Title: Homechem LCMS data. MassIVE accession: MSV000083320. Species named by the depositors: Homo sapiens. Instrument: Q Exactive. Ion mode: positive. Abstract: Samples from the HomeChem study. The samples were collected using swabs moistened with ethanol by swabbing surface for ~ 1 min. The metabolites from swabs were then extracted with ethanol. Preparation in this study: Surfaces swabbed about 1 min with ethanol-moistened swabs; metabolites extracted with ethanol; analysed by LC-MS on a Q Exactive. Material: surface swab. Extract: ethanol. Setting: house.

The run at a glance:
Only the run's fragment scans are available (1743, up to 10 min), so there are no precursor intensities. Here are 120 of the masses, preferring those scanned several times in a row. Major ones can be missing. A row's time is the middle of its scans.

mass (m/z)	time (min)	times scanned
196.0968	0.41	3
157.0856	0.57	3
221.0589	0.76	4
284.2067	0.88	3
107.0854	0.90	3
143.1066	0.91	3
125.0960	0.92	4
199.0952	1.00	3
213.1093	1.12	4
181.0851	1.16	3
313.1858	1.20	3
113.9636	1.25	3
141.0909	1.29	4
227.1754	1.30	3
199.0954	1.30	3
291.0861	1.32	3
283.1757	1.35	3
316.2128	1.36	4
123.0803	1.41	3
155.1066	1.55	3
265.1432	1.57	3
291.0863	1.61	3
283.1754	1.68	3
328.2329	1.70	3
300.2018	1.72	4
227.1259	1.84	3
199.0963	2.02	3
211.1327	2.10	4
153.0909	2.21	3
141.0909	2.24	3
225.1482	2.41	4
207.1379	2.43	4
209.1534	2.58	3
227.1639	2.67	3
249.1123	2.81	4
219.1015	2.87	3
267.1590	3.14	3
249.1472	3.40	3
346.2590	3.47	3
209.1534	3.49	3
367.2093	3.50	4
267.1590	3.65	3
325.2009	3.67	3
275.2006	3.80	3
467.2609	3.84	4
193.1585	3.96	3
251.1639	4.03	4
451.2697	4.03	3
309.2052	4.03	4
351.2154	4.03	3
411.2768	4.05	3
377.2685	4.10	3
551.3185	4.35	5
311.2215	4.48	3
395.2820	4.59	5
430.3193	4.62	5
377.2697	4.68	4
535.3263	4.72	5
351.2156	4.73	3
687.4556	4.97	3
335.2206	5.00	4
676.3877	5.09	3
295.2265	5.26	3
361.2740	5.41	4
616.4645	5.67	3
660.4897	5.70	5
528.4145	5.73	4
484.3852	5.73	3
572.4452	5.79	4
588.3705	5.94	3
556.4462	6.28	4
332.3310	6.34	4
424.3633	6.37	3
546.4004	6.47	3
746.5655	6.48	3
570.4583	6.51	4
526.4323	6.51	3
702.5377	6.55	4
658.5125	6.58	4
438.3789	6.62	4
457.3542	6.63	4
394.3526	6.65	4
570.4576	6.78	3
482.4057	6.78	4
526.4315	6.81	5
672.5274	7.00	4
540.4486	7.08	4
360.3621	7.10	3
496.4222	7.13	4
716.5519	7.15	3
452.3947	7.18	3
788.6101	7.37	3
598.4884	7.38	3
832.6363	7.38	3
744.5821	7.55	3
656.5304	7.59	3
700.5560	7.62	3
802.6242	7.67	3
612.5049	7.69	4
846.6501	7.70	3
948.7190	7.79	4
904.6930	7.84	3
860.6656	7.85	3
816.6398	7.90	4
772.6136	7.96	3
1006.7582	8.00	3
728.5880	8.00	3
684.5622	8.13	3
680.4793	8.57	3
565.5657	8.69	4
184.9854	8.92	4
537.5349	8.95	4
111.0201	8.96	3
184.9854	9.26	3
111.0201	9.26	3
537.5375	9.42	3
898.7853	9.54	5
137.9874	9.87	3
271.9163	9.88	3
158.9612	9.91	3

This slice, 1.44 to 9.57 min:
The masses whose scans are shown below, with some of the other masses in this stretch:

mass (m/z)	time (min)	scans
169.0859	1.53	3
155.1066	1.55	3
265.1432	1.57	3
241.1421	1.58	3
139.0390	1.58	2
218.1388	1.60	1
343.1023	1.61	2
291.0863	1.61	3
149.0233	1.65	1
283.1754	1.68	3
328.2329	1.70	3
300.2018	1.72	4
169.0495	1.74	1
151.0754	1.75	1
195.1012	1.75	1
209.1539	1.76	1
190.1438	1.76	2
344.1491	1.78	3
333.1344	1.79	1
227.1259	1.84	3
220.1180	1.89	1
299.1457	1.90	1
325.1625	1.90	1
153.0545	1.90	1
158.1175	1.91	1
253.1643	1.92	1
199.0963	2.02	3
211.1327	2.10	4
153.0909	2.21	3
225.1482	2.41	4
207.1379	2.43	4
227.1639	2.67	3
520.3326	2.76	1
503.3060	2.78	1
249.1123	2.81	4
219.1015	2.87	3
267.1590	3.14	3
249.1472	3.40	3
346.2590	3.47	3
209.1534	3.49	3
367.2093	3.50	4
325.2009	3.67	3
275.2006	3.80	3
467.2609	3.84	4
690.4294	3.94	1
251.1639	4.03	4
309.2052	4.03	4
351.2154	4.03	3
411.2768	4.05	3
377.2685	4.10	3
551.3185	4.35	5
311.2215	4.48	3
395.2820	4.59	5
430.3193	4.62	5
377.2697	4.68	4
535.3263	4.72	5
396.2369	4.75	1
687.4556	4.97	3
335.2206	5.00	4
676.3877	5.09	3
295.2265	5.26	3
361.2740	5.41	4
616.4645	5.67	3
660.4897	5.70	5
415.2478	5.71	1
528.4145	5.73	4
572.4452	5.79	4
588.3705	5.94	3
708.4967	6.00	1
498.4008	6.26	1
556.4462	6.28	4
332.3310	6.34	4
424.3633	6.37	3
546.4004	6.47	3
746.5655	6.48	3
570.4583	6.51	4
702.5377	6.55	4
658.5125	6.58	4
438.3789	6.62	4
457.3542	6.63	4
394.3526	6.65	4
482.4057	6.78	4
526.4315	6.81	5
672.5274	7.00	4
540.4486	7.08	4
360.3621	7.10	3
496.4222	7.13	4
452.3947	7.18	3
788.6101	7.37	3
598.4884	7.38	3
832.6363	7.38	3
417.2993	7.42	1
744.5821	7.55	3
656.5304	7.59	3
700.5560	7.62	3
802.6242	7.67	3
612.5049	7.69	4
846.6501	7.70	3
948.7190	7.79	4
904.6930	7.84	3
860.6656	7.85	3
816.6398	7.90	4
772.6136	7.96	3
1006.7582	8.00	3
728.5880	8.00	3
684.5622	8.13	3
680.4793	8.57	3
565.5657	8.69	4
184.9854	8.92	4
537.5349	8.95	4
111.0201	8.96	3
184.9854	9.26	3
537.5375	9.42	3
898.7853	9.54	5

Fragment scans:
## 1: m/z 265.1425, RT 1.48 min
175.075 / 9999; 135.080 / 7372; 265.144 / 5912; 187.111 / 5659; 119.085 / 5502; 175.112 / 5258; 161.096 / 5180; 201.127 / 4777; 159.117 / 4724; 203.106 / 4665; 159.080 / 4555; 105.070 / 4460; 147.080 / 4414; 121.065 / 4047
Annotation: Losses from the precursor: CH2O2 + H2O to 201.127, C6H10O4 to 119.085. Candidate ion formulas, none certain: C15H21O4+, score 0.88. Under C15H21O4+: assigned product ions: 203.106 C13H15O2+, 201.127 C14H17O+, 187.111 C13H15O+, 175.112 C12H15O+, 175.075 C11H11O2+, 161.096 C11H13O+, 159.117 C12H15+, 159.080 C11H11O+, 147.080 C10H11O+, 135.080 C9H11O+, 121.065 C8H9O+, 119.085 C9H11+, 105.070 C8H9+. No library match. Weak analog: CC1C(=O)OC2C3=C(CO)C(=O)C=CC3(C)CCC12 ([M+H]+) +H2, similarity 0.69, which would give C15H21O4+.

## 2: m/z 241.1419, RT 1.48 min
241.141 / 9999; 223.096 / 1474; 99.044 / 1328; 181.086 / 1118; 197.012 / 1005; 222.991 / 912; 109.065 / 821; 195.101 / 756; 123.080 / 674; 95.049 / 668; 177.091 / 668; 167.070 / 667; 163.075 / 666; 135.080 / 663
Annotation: Losses from the precursor: C2H6O to 195.101. Fragments with one fitting formula: 135.080 C9H11O+, 123.080 C8H11O+, 109.065 C7H9O+, 99.044 C5H7O2+, 95.049 C6H7O+. No confident formula. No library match.

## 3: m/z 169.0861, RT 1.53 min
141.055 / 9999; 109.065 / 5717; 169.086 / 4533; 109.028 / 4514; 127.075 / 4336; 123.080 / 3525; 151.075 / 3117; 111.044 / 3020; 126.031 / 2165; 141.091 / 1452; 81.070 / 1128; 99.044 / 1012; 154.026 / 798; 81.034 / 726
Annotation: The ion is C9H13O3+.
Annotated peaks:
- 169.086 precursor
- 151.075 C9H11O2+ loss of H2O
- 141.091 C8H13O2+ loss of CO
- 141.055 C7H9O3+ loss of C2H4
- 127.075 C7H11O2+ loss of C2H2O
- 126.031 C6H6O3+•
- 123.080 C8H11O+ loss of CH2O2
- 111.044 C6H7O2+ loss of C3H6O
- 109.065 C7H9O+ loss of C2H4O2
- 109.028 C6H5O2+ loss of C3H8O
- 99.044 C5H7O2+ loss of C4H6O
- 81.070 C6H9+ loss of C3H4O3
- 81.034 C5H5O+ loss of C4H8O2

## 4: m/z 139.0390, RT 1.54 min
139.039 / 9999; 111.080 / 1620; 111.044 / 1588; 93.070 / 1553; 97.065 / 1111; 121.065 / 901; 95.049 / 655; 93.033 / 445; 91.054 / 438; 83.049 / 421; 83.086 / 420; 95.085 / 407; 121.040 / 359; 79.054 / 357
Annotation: The ion is C7H7O3+.

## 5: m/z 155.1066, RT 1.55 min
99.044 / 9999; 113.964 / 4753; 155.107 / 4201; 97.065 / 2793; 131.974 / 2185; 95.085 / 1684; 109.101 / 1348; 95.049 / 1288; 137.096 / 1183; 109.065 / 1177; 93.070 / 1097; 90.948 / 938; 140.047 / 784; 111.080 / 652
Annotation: C9H15O2+; most likely C9H14O2 as [M+H]+. No structure assigned.
Annotated peaks:
- 155.107 precursor
- 137.096 C9H13O+ loss of H2O
- 111.080 C7H11O+ loss of C2H4O
- 109.101 C8H13+ loss of CH2O2
- 109.065 C7H9O+ loss of C2H6O
- 99.044 C5H7O2+ loss of C4H8
- 97.065 C6H9O+ loss of C3H6O
- 95.085 C7H11+ loss of C2H4O2
- 95.049 C6H7O+ loss of C3H8O
- 93.070 C7H9+ loss of C2H6O2

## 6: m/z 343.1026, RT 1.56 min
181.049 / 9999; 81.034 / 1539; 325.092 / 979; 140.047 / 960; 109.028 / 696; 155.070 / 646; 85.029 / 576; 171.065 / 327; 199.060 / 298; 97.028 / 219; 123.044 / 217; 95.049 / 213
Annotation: Tentatively COc1cc(C(=O)OCC2OC(O)C(O)C(O)C2O)cc(OC)c1O or a related isomer (C15H20O10, [M+H-H2O]+).
Annotated peaks:
- 325.092 C15H17O8+ loss of H2O
- 181.049 C9H9O4+
- 155.070 C8H11O3+
- 109.028 C6H5O2+
- 85.029 C4H5O2+
- 81.034 C5H5O+

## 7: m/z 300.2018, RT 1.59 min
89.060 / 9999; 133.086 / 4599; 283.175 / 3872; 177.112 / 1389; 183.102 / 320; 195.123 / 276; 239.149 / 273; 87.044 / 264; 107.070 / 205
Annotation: Best structure, with high confidence: Hexaethylene glycol, OCCOCCOCCOCCOCCOCCO (C12H26O7, [M+NH4]+).
Annotated peaks:
- 283.175 C12H27O7+ loss of NH3
- 133.086 C6H13O3+ (*CCOCCOCCO)
- 89.060 C4H9O2+ (*CCOCCO)
Candidates for C12H26O7 [M+NH4]+, with the chance of each:
- Hexaethylene glycol, OCCOCCOCCOCCOCCOCCO: 95%
- not listed: 5%

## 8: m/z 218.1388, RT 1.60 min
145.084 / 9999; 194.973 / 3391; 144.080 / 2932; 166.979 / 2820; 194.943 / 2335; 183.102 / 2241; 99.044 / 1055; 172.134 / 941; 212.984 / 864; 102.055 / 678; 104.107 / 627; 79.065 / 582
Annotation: Tentative composition C10H20NO4+. Some main peaks are unassigned, so the spectrum may be mixed.

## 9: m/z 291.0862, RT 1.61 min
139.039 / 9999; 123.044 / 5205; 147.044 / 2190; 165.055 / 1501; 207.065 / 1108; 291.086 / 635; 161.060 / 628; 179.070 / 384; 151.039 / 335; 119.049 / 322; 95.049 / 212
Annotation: epicatechin, C15H14O6, [M+H]+, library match (level 2). SMILES Oc1cc(O)c2c(c1)OC(c1ccc(O)c(O)c1)C(O)C2 Alternative with the same formula: 3`,4,4`,5,7-Pentahydroxyflavan (Oc1cc(O)c2c(c1)OC(c1ccc(O)c(O)c1)CC2O).
Annotated peaks:
- 291.086 precursor
- 207.065 C11H11O4+ loss of C4H4O2
- 179.070 C10H11O3+
- 165.055 C9H9O3+
- 161.060 C10H9O2+
- 151.039 C8H7O3+
- 147.044 C9H7O2+
- 139.039 C7H7O3+
- 123.044 C7H7O2+
- 119.049 C8H7O+
- 95.049 C6H7O+

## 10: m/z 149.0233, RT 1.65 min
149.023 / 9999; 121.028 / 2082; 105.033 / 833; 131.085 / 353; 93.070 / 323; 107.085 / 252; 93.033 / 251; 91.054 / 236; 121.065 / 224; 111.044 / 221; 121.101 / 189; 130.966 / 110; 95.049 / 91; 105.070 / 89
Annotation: The ion is C8H5O3+.
Annotated peaks:
- 149.023 precursor
- 121.028 C7H5O2+ loss of CO
- 105.033 C7H5O+ loss of CO2
- 93.033 C6H5O+ loss of C2O2

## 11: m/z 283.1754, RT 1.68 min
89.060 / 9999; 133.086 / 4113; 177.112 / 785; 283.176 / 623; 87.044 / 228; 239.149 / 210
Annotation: Appears at about the same time as scan 7, and the two masses fit one molecule, C12H26O7, as [M+NH4]+ there and [M+H]+ here. Hexaethylene glycol, C12H26O7, [M+H]+, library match (level 2). SMILES OCCOCCOCCOCCOCCOCCO.
Annotated peaks:
- 283.176 precursor
- 239.149 C10H23O6+ loss of C2H4O
- 177.112 C8H17O4+ (*CCOCCOCCOCCO)
- 133.086 C6H13O3+ (*CCOCCOCCO)
- 89.060 C4H9O2+ (*CCOCCO)
- 87.044 C4H7O2+

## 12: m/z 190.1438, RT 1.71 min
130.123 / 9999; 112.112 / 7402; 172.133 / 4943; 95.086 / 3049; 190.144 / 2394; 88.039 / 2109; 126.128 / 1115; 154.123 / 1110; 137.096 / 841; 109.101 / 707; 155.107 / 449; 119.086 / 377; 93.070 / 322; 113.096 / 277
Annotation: C9H20NO3+; most likely C9H19NO3 as [M+H]+. No structure assigned.
Annotated peaks:
- 190.144 precursor
- 172.133 C9H18NO2+ loss of H2O
- 155.107 C9H15O2+ loss of H2O + NH3
- 154.123 C9H16NO+ loss of 2 H2O
- 137.096 C9H13O+ loss of 2 H2O + NH3
- 130.123 C7H16NO+ loss of C2H4O2
- 126.128 C8H16N+ loss of CH2O2 + H2O
- 112.112 C7H14N+ loss of C2H6O3
- 109.101 C8H13+
- 95.086 C7H11+
- 88.039 C3H6NO2+
Candidates for C9H19NO3 [M+H]+, with the chance of each:
- CCCCCC(O)C(N)CC(=O)O (in silico): 19%
- CCCCC(O)CC(N)CC(=O)O (in silico): 3%
- not listed: 78%

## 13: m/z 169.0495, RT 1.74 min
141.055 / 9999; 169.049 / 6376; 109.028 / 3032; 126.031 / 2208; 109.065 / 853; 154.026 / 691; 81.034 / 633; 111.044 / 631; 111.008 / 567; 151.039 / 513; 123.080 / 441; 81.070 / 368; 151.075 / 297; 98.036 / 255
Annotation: The ion is C8H9O4+.
Annotated peaks:
- 169.049 precursor
- 151.039 C8H7O3+ loss of H2O
- 141.055 C7H9O3+ loss of CO
- 126.031 C6H6O3+•
- 111.044 C6H7O2+ loss of C2H2O2
- 111.008 C5H3O3+ loss of C3H6O
- 109.028 C6H5O2+ loss of C2H4O2
- 81.034 C5H5O+ loss of C3H4O3

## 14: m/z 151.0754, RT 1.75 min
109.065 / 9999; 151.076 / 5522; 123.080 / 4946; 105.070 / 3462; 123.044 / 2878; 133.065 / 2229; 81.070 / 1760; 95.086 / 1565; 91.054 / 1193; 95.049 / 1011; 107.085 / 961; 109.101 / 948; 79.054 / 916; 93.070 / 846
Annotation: The ion is C9H11O2+.
Annotated peaks:
- 151.076 precursor
- 133.065 C9H9O+ loss of H2O
- 123.080 C8H11O+ loss of CO
- 123.044 C7H7O2+ loss of C2H4
- 109.065 C7H9O+ loss of C2H2O
- 107.085 C8H11+ loss of CO2
- 105.070 C8H9+ loss of CH2O2
- 95.086 C7H11+ loss of C2O2
- 95.049 C6H7O+ loss of C3H4O
- 93.070 C7H9+ loss of C2H2O2
- 91.054 C7H7+ loss of C2H4O2
- 81.070 C6H9+ loss of C3H2O2
- 79.054 C6H7+ loss of C3H4O2

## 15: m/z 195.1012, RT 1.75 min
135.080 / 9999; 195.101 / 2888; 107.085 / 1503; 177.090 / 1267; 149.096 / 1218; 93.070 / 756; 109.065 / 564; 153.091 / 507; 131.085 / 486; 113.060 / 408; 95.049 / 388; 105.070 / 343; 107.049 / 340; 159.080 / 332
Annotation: The ion is C11H15O3+.
Annotated peaks:
- 195.101 precursor
- 177.090 C11H13O2+ loss of H2O
- 153.091 C9H13O2+ loss of C2H2O
- 149.096 C10H13O+ loss of CH2O2
- 135.080 C9H11O+ loss of C2H4O2
- 131.085 C10H11+ loss of CH2O2 + H2O
- 113.060 C6H9O2+ loss of C5H6O
- 109.065 C7H9O+ loss of C4H6O2
- 107.085 C8H11+ loss of C3H4O3
- 93.070 C7H9+

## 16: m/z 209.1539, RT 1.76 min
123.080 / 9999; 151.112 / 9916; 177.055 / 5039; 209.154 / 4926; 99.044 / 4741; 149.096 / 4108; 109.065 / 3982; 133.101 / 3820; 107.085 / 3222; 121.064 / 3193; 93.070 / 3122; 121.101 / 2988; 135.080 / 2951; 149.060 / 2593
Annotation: The ion is C13H21O2+.
Annotated peaks:
- 209.154 precursor
- 151.112 C10H15O+ loss of C3H6O
- 149.096 C10H13O+ loss of C3H8O
- 135.080 C9H11O+ loss of C4H10O
- 133.101 C10H13+ loss of C3H8O2
- 123.080 C8H11O+ loss of C5H10O
- 121.101 C9H13+ loss of C4H8O2
- 121.064 C8H9O+ loss of C5H12O
- 109.065 C7H9O+
- 107.085 C8H11+
- 99.044 C5H7O2+
- 93.070 C7H9+

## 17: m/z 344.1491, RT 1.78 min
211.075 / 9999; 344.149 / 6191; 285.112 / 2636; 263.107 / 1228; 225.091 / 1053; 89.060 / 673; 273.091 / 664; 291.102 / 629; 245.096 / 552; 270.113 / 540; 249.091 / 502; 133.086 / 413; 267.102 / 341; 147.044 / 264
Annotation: Tentative composition C19H22NO5+.
Annotated peaks:
- 344.149 precursor
- 291.102 C19H15O3+ loss of 2 H2O + NH3
- 285.112 C17H17O4+ loss of C2H5NO
- 273.091 C19H13O2+
- 270.113 C16H16NO3+ loss of C3H6O2
- 263.107 C18H15O2+
- 249.091 C17H13O2+
- 245.096 C18H13O+
- 225.091 C15H13O2+
- 211.075 C14H11O2+

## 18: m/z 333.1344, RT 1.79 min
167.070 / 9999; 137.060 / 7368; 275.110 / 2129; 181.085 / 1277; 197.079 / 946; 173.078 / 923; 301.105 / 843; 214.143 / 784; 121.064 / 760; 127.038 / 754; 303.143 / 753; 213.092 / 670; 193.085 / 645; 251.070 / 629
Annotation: The ion is C18H21O6+.
Annotated peaks:
- 251.070 C16H11O3+
- 213.092 C14H13O2+
- 193.085 C11H13O3+
- 181.085 C10H13O3+
- 167.070 C9H11O3+
- 137.060 C8H9O2+
- 127.038 C6H7O3+
- 121.064 C8H9O+

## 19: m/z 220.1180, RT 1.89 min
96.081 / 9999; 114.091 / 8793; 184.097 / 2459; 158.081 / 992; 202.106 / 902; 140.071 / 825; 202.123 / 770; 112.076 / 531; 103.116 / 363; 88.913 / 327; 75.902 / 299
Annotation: C9H18NO5+; most likely C9H17NO5 as [M+H]+. No structure assigned.
Annotated peaks:
- 202.106 C9H16NO4+ loss of H2O
- 184.097 C9H14NO3+ loss of 2 H2O
- 158.081 C7H12NO3+ loss of C2H6O2
- 140.071 C7H10NO2+
- 114.091 C6H12NO+
- 112.076 C6H10NO+
- 96.081 C6H10N+

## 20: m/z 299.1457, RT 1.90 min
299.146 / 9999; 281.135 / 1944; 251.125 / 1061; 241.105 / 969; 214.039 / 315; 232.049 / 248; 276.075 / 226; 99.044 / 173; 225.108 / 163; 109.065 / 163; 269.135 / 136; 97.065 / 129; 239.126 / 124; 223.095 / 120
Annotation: C13H24NaO6+; most likely C13H24O6 as [M+Na]+. No structure assigned.
Annotated peaks:
- 299.146 precursor
- 281.135 C13H22NaO5+ loss of H2O
- 269.135 C12H22NaO5+ loss of CH2O
- 251.125 C12H20NaO4+ loss of CH4O2
- 241.105 C10H18NaO5+ loss of C3H6O
- 239.126 C11H20NaO4+ loss of C2H4O2
- 109.065 C7H9O+
- 99.044 C5H7O2+
- 97.065 C6H9O+

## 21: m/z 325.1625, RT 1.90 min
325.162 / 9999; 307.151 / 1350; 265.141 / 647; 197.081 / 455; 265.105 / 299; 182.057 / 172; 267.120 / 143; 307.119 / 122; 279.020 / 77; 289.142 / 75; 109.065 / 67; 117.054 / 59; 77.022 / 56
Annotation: C15H26NaO6+; most likely C15H26O6 as [M+Na]+. No structure assigned.
Annotated peaks:
- 325.162 precursor
- 307.151 C15H24NaO5+ loss of H2O
- 267.120 C12H20NaO5+ loss of C3H6O
- 265.141 C13H22NaO4+ loss of C2H4O2
- 265.105 C12H18NaO5+ loss of C3H8O
- 197.081 C10H13O4+
- 117.054 C5H9O3+
- 109.065 C7H9O+

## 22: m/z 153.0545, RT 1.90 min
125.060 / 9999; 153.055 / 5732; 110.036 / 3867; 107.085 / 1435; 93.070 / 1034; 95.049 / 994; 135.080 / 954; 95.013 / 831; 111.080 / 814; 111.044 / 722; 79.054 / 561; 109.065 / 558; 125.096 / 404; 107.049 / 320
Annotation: The ion is C8H9O3+. May be an in-source fragment.
Annotated peaks:
- 153.055 precursor
- 125.060 C7H9O2+ loss of CO
- 111.044 C6H7O2+ loss of C2H2O
- 110.036 C6H6O2+•
- 109.065 C7H9O+ loss of CO2
- 95.049 C6H7O+ loss of C2H2O2
- 95.013 C5H3O2+ loss of C3H6O
- 79.054 C6H7+ loss of C2H2O3

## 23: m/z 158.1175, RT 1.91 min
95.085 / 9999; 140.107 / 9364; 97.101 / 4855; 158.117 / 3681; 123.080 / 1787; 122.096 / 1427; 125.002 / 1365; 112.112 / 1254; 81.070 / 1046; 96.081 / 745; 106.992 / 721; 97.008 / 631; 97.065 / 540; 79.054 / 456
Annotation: C8H16NO2+; most likely C8H15NO2 as [M+H]+. No structure assigned.
Annotated peaks:
- 158.117 precursor
- 140.107 C8H14NO+ loss of H2O
- 123.080 C8H11O+ loss of H2O + NH3
- 122.096 C8H12N+ loss of 2 H2O
- 112.112 C7H14N+ loss of CH2O2
- 97.101 C7H13+ loss of CH3NO2
- 97.065 C6H9O+ loss of C2H7NO
- 96.081 C6H10N+ loss of C2H6O2
- 95.085 C7H11+ loss of CH5NO2
- 81.070 C6H9+ loss of C2H7NO2
- 79.054 C6H7+

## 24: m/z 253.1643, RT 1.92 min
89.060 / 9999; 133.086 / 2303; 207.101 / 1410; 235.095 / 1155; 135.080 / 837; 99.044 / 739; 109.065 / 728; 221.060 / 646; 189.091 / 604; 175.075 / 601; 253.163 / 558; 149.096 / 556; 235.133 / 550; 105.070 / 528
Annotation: C11H25O6+; most likely C11H24O6 as [M+H]+. No structure assigned. Class: Organooxygen compounds.
Annotated peaks:
- 253.163 precursor
- 149.096 C10H13O+
- 135.080 C9H11O+
- 133.086 C6H13O3+
- 109.065 C7H9O+
- 105.070 C8H9+
- 99.044 C5H7O2+
- 89.060 C4H9O2+

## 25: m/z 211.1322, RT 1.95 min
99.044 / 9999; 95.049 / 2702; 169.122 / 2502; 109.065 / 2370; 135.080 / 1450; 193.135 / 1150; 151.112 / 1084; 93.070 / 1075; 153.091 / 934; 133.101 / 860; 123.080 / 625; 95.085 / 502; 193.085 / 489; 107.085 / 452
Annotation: The ion is C12H19O3+.
Annotated peaks:
- 169.122 C10H17O2+ loss of C2H2O
- 153.091 C9H13O2+ loss of C3H6O
- 151.112 C10H15O+ loss of C2H4O2
- 135.080 C9H11O+ loss of C3H8O2
- 133.101 C10H13+ loss of C2H6O3
- 123.080 C8H11O+ loss of C4H8O2
- 109.065 C7H9O+
- 107.085 C8H11+
- 99.044 C5H7O2+
- 95.085 C7H11+
- 95.049 C6H7O+
- 93.070 C7H9+

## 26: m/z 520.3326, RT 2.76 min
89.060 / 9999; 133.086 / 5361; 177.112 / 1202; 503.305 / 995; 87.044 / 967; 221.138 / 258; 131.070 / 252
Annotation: [M+NH4]+ of undecaethylene glycol (C22H46O12); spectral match. OCCOCCOCCOCCOCCOCCOCCOCCOCCOCCOCCO.
Annotated peaks:
- 503.305 C22H47O12+ loss of NH3
- 221.138 C10H21O5+ (*CCOCCOCCOCCOCCO)
- 177.112 C8H17O4+ (*CCOCCOCCOCCO)
- 133.086 C6H13O3+ (*CCOCCOCCO)
- 131.070 C6H11O3+
- 89.060 C4H9O2+ (*CCOCCO)
- 87.044 C4H7O2+

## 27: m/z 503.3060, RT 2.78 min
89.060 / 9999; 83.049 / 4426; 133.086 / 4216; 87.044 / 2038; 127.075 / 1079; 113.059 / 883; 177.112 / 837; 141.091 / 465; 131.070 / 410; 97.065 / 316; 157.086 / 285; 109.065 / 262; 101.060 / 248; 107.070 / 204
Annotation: Elutes with scan 26, and the two masses fit one molecule, C22H46O12, as [M+NH4]+ there and [M+H]+ here. Tentative: undecaethylene glycol (C22H46O12, [M+H]+), OCCOCCOCCOCCOCCOCCOCCOCCOCCOCCOCCO, or a close isomer.
Annotated peaks:
- 177.112 C8H17O4+
- 133.086 C6H13O3+
- 131.070 C6H11O3+
- 107.070 C4H11O3+
- 89.060 C4H9O2+
- 87.044 C4H7O2+

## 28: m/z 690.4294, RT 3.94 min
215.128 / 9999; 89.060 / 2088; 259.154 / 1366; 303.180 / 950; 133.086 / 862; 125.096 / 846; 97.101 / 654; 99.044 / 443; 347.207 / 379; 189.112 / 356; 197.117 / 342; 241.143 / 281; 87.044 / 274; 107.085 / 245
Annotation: C31H64NO15+; most likely C31H60O15 as [M+NH4]+. No structure assigned.
Annotated peaks:
- 303.180 C15H27O6+
- 259.154 C13H23O5+
- 215.128 C11H19O4+
- 133.086 C6H13O3+
- 125.096 C8H13O+
- 99.044 C5H7O2+
- 97.101 C7H13+
- 89.060 C4H9O2+
Candidates for C31H60O15 [M+NH4]+, with the chance of each:
- O=C(O)CCCCCCCC(=O)OCCOCCOCCOCCOCCOCCOCCOCCOCCOCCOCCO (in silico): 20%
- not listed: 80%

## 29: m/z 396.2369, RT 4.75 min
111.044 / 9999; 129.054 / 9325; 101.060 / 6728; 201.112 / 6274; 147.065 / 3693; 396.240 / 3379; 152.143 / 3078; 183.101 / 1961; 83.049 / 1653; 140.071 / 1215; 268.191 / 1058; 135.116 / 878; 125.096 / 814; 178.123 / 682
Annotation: Level 4: C21H34NO6+.
Annotated peaks:
- 396.240 precursor
- 268.191 C15H26NO3+
- 201.112 C10H17O4+
- 183.101 C10H15O3+
- 178.123 C11H16NO+
- 152.143 C10H18N+
- 147.065 C6H11O4+
- 140.071 C7H10NO2+
- 135.116 C10H15+
- 129.054 C6H9O3+
- 125.096 C8H13O+
- 111.044 C6H7O2+
- 101.060 C5H9O2+
- 83.049 C5H7O+

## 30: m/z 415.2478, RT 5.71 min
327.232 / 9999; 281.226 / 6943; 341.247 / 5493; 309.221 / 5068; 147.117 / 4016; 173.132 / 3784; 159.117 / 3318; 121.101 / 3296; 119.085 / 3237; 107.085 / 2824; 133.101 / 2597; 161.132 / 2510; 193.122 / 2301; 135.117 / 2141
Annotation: The ion is C25H35O5+.
Annotated peaks:
- 341.247 C23H33O2+ loss of C2H2O3
- 327.232 C22H31O2+ loss of C3H4O3
- 309.221 C22H29O+
- 281.226 C21H29+
- 193.122 C12H17O2+
- 173.132 C13H17+
- 161.132 C12H17+
- 159.117 C12H15+
- 147.117 C11H15+
- 135.117 C10H15+
- 133.101 C10H13+
- 121.101 C9H13+
- 119.085 C9H11+
- 107.085 C8H11+

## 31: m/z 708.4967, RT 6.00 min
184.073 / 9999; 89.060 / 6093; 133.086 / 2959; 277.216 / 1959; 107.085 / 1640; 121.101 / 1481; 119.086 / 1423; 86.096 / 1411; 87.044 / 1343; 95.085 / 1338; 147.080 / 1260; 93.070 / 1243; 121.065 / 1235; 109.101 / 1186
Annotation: ether phosphatidylcholine; PC O-32:6; C40H70NO7P; [M+H]+.
Annotated peaks:
- 277.216 C18H29O2+
- 184.073 C5H15NO4P+
- 147.080 C10H11O+
- 121.101 C9H13+
- 121.065 C8H9O+
- 119.086 C9H11+
- 109.101 C8H13+
- 107.085 C8H11+
- 95.085 C7H11+
- 93.070 C7H9+
- 87.044 C4H7O2+
- 86.096 C5H12N+

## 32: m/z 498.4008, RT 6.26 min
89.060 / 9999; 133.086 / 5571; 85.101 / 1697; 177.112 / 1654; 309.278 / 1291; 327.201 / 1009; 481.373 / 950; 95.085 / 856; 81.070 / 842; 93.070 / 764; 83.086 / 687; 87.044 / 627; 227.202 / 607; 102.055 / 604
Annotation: C25H56NO8+; most likely C25H52O8 as [M+NH4]+. No structure assigned.
Annotated peaks:
- 481.373 C25H53O8+ loss of NH3
- 327.201 C14H31O8+
- 177.112 C8H17O4+
- 133.086 C6H13O3+
- 95.085 C7H11+
- 93.070 C7H9+
- 89.060 C4H9O2+
- 87.044 C4H7O2+
- 85.101 C6H13+
- 83.086 C6H11+
- 81.070 C6H9+
Candidates for C25H52O8 [M+NH4]+, with the chance of each:
- CCCCCCCCCCCOCCOCCOCCOCCOCCOCCOCCO: 37%
- not listed: 63%

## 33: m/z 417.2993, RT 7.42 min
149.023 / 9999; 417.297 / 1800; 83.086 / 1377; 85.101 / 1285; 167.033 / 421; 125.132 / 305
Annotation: Tentative composition C26H41O4+.
Annotated peaks:
- 417.297 precursor
- 167.033 C8H7O4+
- 149.023 C8H5O3+
- 85.101 C6H13+
- 83.086 C6H11+

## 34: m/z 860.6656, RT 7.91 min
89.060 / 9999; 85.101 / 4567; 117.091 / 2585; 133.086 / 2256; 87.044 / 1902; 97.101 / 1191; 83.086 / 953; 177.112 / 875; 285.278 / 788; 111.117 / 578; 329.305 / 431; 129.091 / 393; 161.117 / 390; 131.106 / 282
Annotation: Tentatively CCCCCCCCCCCCCCCCCCOCCOCCOCCOCCOCCOCCOCCOCCOCCOCCOCCOCCOCCO or a related isomer (C44H90O14, [M+NH4]+).
Annotated peaks:
- 329.305 C20H41O3+
- 285.278 C18H37O2+
- 177.112 C8H17O4+
- 133.086 C6H13O3+
- 117.091 C6H13O2+
- 111.117 C8H15+
- 97.101 C7H13+
- 89.060 C4H9O2+
- 87.044 C4H7O2+
- 85.101 C6H13+
- 83.086 C6H11+

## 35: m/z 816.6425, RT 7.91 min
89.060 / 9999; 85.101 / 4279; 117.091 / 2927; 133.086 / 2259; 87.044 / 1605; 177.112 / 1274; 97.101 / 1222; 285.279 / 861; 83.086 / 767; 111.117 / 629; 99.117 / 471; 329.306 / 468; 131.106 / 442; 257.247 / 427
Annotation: Tentatively CCCCCCCCCCCCCOCCOCCOCCOCCOCCOCCOCCOCCOCCOCCOCCOCCOCCCCC or a related isomer (C42H86O13, [M+NH4]+).
Annotated peaks:
- 329.306 C20H41O3+
- 285.279 C18H37O2+
- 257.247 C16H33O2+
- 177.112 C8H17O4+
- 133.086 C6H13O3+
- 131.106 C7H15O2+
- 117.091 C6H13O2+
- 111.117 C8H15+
- 99.117 C7H15+
- 97.101 C7H13+
- 89.060 C4H9O2+
- 87.044 C4H7O2+
- 85.101 C6H13+
- 83.086 C6H11+

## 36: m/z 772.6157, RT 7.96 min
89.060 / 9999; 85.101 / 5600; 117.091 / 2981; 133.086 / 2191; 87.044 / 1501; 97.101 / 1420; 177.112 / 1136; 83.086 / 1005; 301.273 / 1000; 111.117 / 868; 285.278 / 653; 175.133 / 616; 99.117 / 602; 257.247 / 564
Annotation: Tentatively CCCCCCCCCCCCCCCCCCOCCOCCOCCOCCOCCOCCOCCOCCOCCOCCOCCO or a related isomer (C40H82O12, [M+NH4]+). Class: Organooxygen compounds.
Annotated peaks:
- 301.273 C18H37O3+
- 285.278 C18H37O2+
- 257.247 C16H33O2+
- 177.112 C8H17O4+
- 175.133 C9H19O3+
- 133.086 C6H13O3+
- 117.091 C6H13O2+
- 111.117 C8H15+
- 99.117 C7H15+
- 97.101 C7H13+
- 89.060 C4H9O2+
- 87.044 C4H7O2+
- 85.101 C6H13+
- 83.086 C6H11+

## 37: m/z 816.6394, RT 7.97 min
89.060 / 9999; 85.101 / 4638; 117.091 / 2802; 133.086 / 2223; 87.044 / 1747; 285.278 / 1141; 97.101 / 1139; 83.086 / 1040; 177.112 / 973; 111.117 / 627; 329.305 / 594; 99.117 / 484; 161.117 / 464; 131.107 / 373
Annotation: Tentatively CCCCCCCCCCCCCOCCOCCOCCOCCOCCOCCOCCOCCOCCOCCOCCOCCOCCCCC or a related isomer (C42H86O13, [M+NH4]+). Class: Organooxygen compounds.
Annotated peaks:
- 329.305 C20H41O3+
- 285.278 C18H37O2+
- 177.112 C8H17O4+
- 161.117 C8H17O3+
- 133.086 C6H13O3+
- 117.091 C6H13O2+
- 111.117 C8H15+
- 99.117 C7H15+
- 97.101 C7H13+
- 89.060 C4H9O2+
- 87.044 C4H7O2+
- 85.101 C6H13+
- 83.086 C6H11+

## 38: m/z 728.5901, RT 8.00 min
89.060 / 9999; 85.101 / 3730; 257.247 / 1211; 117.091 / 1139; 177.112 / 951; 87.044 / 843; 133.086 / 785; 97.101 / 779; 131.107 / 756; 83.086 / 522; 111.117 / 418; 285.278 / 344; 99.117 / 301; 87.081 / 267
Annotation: Tentatively CCCCCCCCCCCCOCC(C)OCC(C)OCC(C)OCC(C)OCC(C)OCC(C)OCCOCCOCCOCCO or a related isomer (C38H78O11, [M+NH4]+).
Annotated peaks:
- 257.247 C16H33O2+
- 131.107 C7H15O2+
- 117.091 C6H13O2+
- 111.117 C8H15+
- 97.101 C7H13+
- 87.044 C4H7O2+
- 85.101 C6H13+
- 83.086 C6H11+

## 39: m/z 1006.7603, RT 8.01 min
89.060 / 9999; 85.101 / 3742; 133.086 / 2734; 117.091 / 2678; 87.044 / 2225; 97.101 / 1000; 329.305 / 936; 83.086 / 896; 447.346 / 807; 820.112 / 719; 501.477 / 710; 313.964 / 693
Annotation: Fragments with one fitting formula: 133.086 C6H13O3+, 117.091 C6H13O2+, 97.101 C7H13+, 89.060 C4H9O2+, 87.044 C4H7O2+, 85.101 C6H13+, 83.086 C6H11+. Often a marker: 133.086 (polyethylene glycol unit), 89.060 (polyethylene glycol unit); isomers are possible. No confident formula. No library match.

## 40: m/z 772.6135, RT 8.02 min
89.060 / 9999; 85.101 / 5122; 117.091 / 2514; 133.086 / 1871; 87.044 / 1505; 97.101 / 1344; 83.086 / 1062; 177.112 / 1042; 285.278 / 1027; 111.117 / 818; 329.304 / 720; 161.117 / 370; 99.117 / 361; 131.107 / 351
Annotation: Tentatively CCCCCCCCCCCCCCCCCCOCCOCCOCCOCCOCCOCCOCCOCCOCCOCCOCCO or a related isomer (C40H82O12, [M+NH4]+). Class: Organooxygen compounds.
Annotated peaks:
- 329.304 C20H41O3+
- 285.278 C18H37O2+
- 177.112 C8H17O4+
- 133.086 C6H13O3+
- 117.091 C6H13O2+
- 111.117 C8H15+
- 97.101 C7H13+
- 89.060 C4H9O2+
- 87.044 C4H7O2+
- 85.101 C6H13+
- 83.086 C6H11+

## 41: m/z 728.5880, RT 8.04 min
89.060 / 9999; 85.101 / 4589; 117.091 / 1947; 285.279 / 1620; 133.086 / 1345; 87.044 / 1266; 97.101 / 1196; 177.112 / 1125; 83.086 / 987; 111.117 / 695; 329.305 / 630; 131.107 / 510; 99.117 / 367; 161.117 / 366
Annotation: Tentatively CCCCCCCCCCCCCCCCCCOCCOCCOCCOCCOCCOCCOCCOCCOCCOCCO or a related isomer (C38H78O11, [M+NH4]+).
Annotated peaks:
- 329.305 C20H41O3+
- 285.279 C18H37O2+
- 131.107 C7H15O2+
- 117.091 C6H13O2+
- 111.117 C8H15+
- 97.101 C7H13+
- 87.044 C4H7O2+
- 85.101 C6H13+
- 83.086 C6H11+

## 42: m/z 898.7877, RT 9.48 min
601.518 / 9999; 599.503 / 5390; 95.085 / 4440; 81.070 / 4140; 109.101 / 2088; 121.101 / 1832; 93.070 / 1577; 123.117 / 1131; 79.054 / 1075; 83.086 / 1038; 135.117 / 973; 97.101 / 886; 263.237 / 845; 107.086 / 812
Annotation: triacylglycerol; TG 54:5; C57H100O6; [M+NH4]+.
Annotated peaks:
- 601.518 C39H69O4+
- 599.503 C39H67O4+
- 263.237 C18H31O+
- 135.117 C10H15+
- 123.117 C9H15+
- 121.101 C9H13+
- 109.101 C8H13+
- 107.086 C8H11+
- 97.101 C7H13+
- 95.085 C7H11+
- 93.070 C7H9+
- 83.086 C6H11+
- 81.070 C6H9+
- 79.054 C6H7+

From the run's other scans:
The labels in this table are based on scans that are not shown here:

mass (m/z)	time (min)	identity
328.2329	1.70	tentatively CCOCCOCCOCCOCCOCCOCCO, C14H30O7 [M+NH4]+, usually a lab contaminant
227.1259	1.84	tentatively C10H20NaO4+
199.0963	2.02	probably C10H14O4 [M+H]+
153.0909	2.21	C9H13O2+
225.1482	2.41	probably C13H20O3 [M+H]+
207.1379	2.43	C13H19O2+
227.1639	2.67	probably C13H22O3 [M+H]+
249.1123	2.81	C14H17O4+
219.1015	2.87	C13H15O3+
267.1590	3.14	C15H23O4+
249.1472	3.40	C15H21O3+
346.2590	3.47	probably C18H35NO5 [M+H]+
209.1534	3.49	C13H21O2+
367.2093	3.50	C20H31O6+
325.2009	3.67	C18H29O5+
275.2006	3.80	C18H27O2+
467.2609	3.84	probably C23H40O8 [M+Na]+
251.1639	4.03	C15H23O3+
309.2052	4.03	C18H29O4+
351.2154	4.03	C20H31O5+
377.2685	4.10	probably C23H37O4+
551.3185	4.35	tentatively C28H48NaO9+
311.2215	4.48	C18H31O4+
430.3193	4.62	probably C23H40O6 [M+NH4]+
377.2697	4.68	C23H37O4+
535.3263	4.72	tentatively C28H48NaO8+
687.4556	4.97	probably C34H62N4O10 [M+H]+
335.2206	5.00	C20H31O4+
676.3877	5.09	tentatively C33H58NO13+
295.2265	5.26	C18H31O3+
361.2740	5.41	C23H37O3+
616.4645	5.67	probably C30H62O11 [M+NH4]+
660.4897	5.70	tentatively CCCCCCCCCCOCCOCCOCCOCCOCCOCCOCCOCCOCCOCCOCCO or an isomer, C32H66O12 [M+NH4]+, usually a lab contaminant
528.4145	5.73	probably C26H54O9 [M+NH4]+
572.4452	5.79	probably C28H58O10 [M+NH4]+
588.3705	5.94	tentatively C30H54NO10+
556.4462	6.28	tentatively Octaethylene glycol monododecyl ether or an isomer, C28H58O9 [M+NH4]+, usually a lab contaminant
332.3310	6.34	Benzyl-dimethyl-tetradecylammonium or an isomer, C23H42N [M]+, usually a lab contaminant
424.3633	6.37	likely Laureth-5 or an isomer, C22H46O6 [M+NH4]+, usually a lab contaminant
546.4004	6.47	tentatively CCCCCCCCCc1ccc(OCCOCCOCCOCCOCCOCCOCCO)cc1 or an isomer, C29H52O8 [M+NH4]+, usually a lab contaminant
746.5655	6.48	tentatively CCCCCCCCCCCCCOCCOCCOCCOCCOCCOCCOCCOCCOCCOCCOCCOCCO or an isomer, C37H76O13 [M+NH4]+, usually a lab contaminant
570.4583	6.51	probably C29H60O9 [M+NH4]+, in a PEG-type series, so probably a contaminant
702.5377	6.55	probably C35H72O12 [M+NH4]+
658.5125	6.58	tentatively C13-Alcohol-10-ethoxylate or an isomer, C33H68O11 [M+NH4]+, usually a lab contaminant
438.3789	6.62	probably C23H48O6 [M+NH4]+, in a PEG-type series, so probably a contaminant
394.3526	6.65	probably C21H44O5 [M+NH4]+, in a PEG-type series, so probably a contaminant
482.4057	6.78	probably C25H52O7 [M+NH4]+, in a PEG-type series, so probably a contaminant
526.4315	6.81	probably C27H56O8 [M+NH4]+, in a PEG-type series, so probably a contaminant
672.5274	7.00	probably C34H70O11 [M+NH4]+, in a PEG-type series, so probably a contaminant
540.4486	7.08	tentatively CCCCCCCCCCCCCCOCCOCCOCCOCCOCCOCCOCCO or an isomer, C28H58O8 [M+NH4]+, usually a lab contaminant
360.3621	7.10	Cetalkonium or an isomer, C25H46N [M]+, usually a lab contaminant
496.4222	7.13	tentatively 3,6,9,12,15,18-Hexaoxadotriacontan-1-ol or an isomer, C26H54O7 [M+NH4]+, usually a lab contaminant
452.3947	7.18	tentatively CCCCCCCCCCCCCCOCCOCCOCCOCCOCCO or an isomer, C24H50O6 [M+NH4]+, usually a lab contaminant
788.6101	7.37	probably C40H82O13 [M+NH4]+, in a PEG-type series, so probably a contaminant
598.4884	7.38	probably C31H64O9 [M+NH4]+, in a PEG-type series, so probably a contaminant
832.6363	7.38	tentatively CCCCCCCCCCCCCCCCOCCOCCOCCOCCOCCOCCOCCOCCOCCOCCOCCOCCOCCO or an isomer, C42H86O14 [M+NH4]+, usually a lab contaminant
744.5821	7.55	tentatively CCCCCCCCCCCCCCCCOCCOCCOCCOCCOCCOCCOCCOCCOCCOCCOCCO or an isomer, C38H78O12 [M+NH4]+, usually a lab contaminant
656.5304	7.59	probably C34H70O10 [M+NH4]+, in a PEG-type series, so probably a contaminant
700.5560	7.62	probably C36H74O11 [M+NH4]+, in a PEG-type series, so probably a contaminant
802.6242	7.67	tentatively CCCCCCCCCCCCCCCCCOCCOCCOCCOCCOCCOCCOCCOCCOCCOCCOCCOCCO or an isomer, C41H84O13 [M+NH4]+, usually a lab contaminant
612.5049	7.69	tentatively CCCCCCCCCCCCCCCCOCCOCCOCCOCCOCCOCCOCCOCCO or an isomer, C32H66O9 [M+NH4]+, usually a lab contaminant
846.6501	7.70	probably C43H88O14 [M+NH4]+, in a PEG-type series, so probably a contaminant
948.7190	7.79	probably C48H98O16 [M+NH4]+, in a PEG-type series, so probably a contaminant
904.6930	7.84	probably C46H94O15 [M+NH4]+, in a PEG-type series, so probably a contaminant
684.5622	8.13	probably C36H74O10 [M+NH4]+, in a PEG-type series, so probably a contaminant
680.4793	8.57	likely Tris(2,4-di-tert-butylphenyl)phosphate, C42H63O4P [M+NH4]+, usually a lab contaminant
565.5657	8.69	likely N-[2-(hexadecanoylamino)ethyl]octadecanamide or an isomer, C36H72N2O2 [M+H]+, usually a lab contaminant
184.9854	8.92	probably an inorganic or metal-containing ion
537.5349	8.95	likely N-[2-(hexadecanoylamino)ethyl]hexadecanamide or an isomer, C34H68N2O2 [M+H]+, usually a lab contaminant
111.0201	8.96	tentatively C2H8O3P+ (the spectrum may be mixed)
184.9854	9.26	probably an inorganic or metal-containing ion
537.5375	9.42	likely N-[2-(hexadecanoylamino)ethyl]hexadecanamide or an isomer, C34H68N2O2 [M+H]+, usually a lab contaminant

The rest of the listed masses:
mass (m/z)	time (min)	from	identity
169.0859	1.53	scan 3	C9H13O3+
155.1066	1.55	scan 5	probably C9H14O2 [M+H]+
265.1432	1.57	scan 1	unlabelled
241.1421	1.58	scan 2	unlabelled
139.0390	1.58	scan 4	probably C7H7O3+
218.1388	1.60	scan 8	tentatively C10H20NO4+ (the spectrum may be mixed)
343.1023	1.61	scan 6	tentatively COc1cc(C(=O)OCC2OC(O)C(O)C(O)C2O)cc(OC)c1O or an isomer, C15H20O10 [M+H-H2O]+
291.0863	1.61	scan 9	putatively epicatechin or an isomer, C15H14O6 [M+H]+
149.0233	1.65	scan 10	C8H5O3+
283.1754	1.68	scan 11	putatively Hexaethylene glycol, C12H26O7 [M+H]+, usually a lab contaminant
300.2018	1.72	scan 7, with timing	probably [M+NH4]+ of the molecule that gives 283.1754 (putatively Hexaethylene glycol), usually a lab contaminant
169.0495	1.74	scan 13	C8H9O4+
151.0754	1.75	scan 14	C9H11O2+
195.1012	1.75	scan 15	C11H15O3+
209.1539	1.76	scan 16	C13H21O2+
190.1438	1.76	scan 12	probably C9H19NO3 [M+H]+
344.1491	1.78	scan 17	tentatively C19H22NO5+
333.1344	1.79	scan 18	C18H21O6+
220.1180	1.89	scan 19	probably C9H17NO5 [M+H]+
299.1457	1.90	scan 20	probably C13H24O6 [M+Na]+
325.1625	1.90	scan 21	probably C15H26O6 [M+Na]+
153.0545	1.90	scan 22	C8H9O3+
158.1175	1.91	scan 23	probably C8H15NO2 [M+H]+
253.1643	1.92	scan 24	probably C11H24O6 [M+H]+
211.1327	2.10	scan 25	C12H19O3+
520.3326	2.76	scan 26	putatively undecaethylene glycol, C22H46O12 [M+NH4]+, usually a lab contaminant
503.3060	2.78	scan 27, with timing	probably [M+H]+ of the molecule that gives 520.3326 (putatively undecaethylene glycol), usually a lab contaminant
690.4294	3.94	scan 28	probably C31H60O15 [M+NH4]+
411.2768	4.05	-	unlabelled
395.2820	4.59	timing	probably [M+H-H2O]+ of the molecule that gives 430.3193 (C23H40O6)
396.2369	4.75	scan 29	C21H34NO6+
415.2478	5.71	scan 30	C25H35O5+
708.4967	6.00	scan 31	PC O-32:6, C40H70NO7P [M+H]+
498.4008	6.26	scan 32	probably C25H52O8 [M+NH4]+
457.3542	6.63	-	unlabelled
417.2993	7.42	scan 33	tentatively C26H41O4+
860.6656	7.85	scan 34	tentatively CCCCCCCCCCCCCCCCCCOCCOCCOCCOCCOCCOCCOCCOCCOCCOCCOCCOCCOCCO or an isomer, C44H90O14 [M+NH4]+, usually a lab contaminant
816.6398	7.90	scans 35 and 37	tentatively CCCCCCCCCCCCCOCCOCCOCCOCCOCCOCCOCCOCCOCCOCCOCCOCCOCCCCC or an isomer, C42H86O13 [M+NH4]+, usually a lab contaminant
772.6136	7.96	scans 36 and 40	tentatively CCCCCCCCCCCCCCCCCCOCCOCCOCCOCCOCCOCCOCCOCCOCCOCCOCCO or an isomer, C40H82O12 [M+NH4]+, usually a lab contaminant
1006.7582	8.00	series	likely a PEG-type polymer or detergent, one of a series 44.026 Da apart in neutral mass
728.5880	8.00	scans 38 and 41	tentatively CCCCCCCCCCCCOCC(C)OCC(C)OCC(C)OCC(C)OCC(C)OCC(C)OCCOCCOCCOCCO or an isomer, C38H78O11 [M+NH4]+, usually a lab contaminant
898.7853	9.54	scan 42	TG 54:5, C57H100O6 [M+NH4]+

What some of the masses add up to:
- At 1.68 min, 2 masses probably come from one molecule, putatively Hexaethylene glycol (C12H26O7), usually a lab contaminant: 283.1754 [M+H]+ and 300.2018 [M+NH4]+.
- At 2.76 min, 2 masses probably come from one molecule, putatively undecaethylene glycol (C22H46O12), usually a lab contaminant: 520.3326 [M+NH4]+ and 503.3060 [M+H]+.
- At 4.62 min, 2 masses probably come from one molecule, C23H40O6: 430.3193 [M+NH4]+ and 395.2820 [M+H-H2O]+.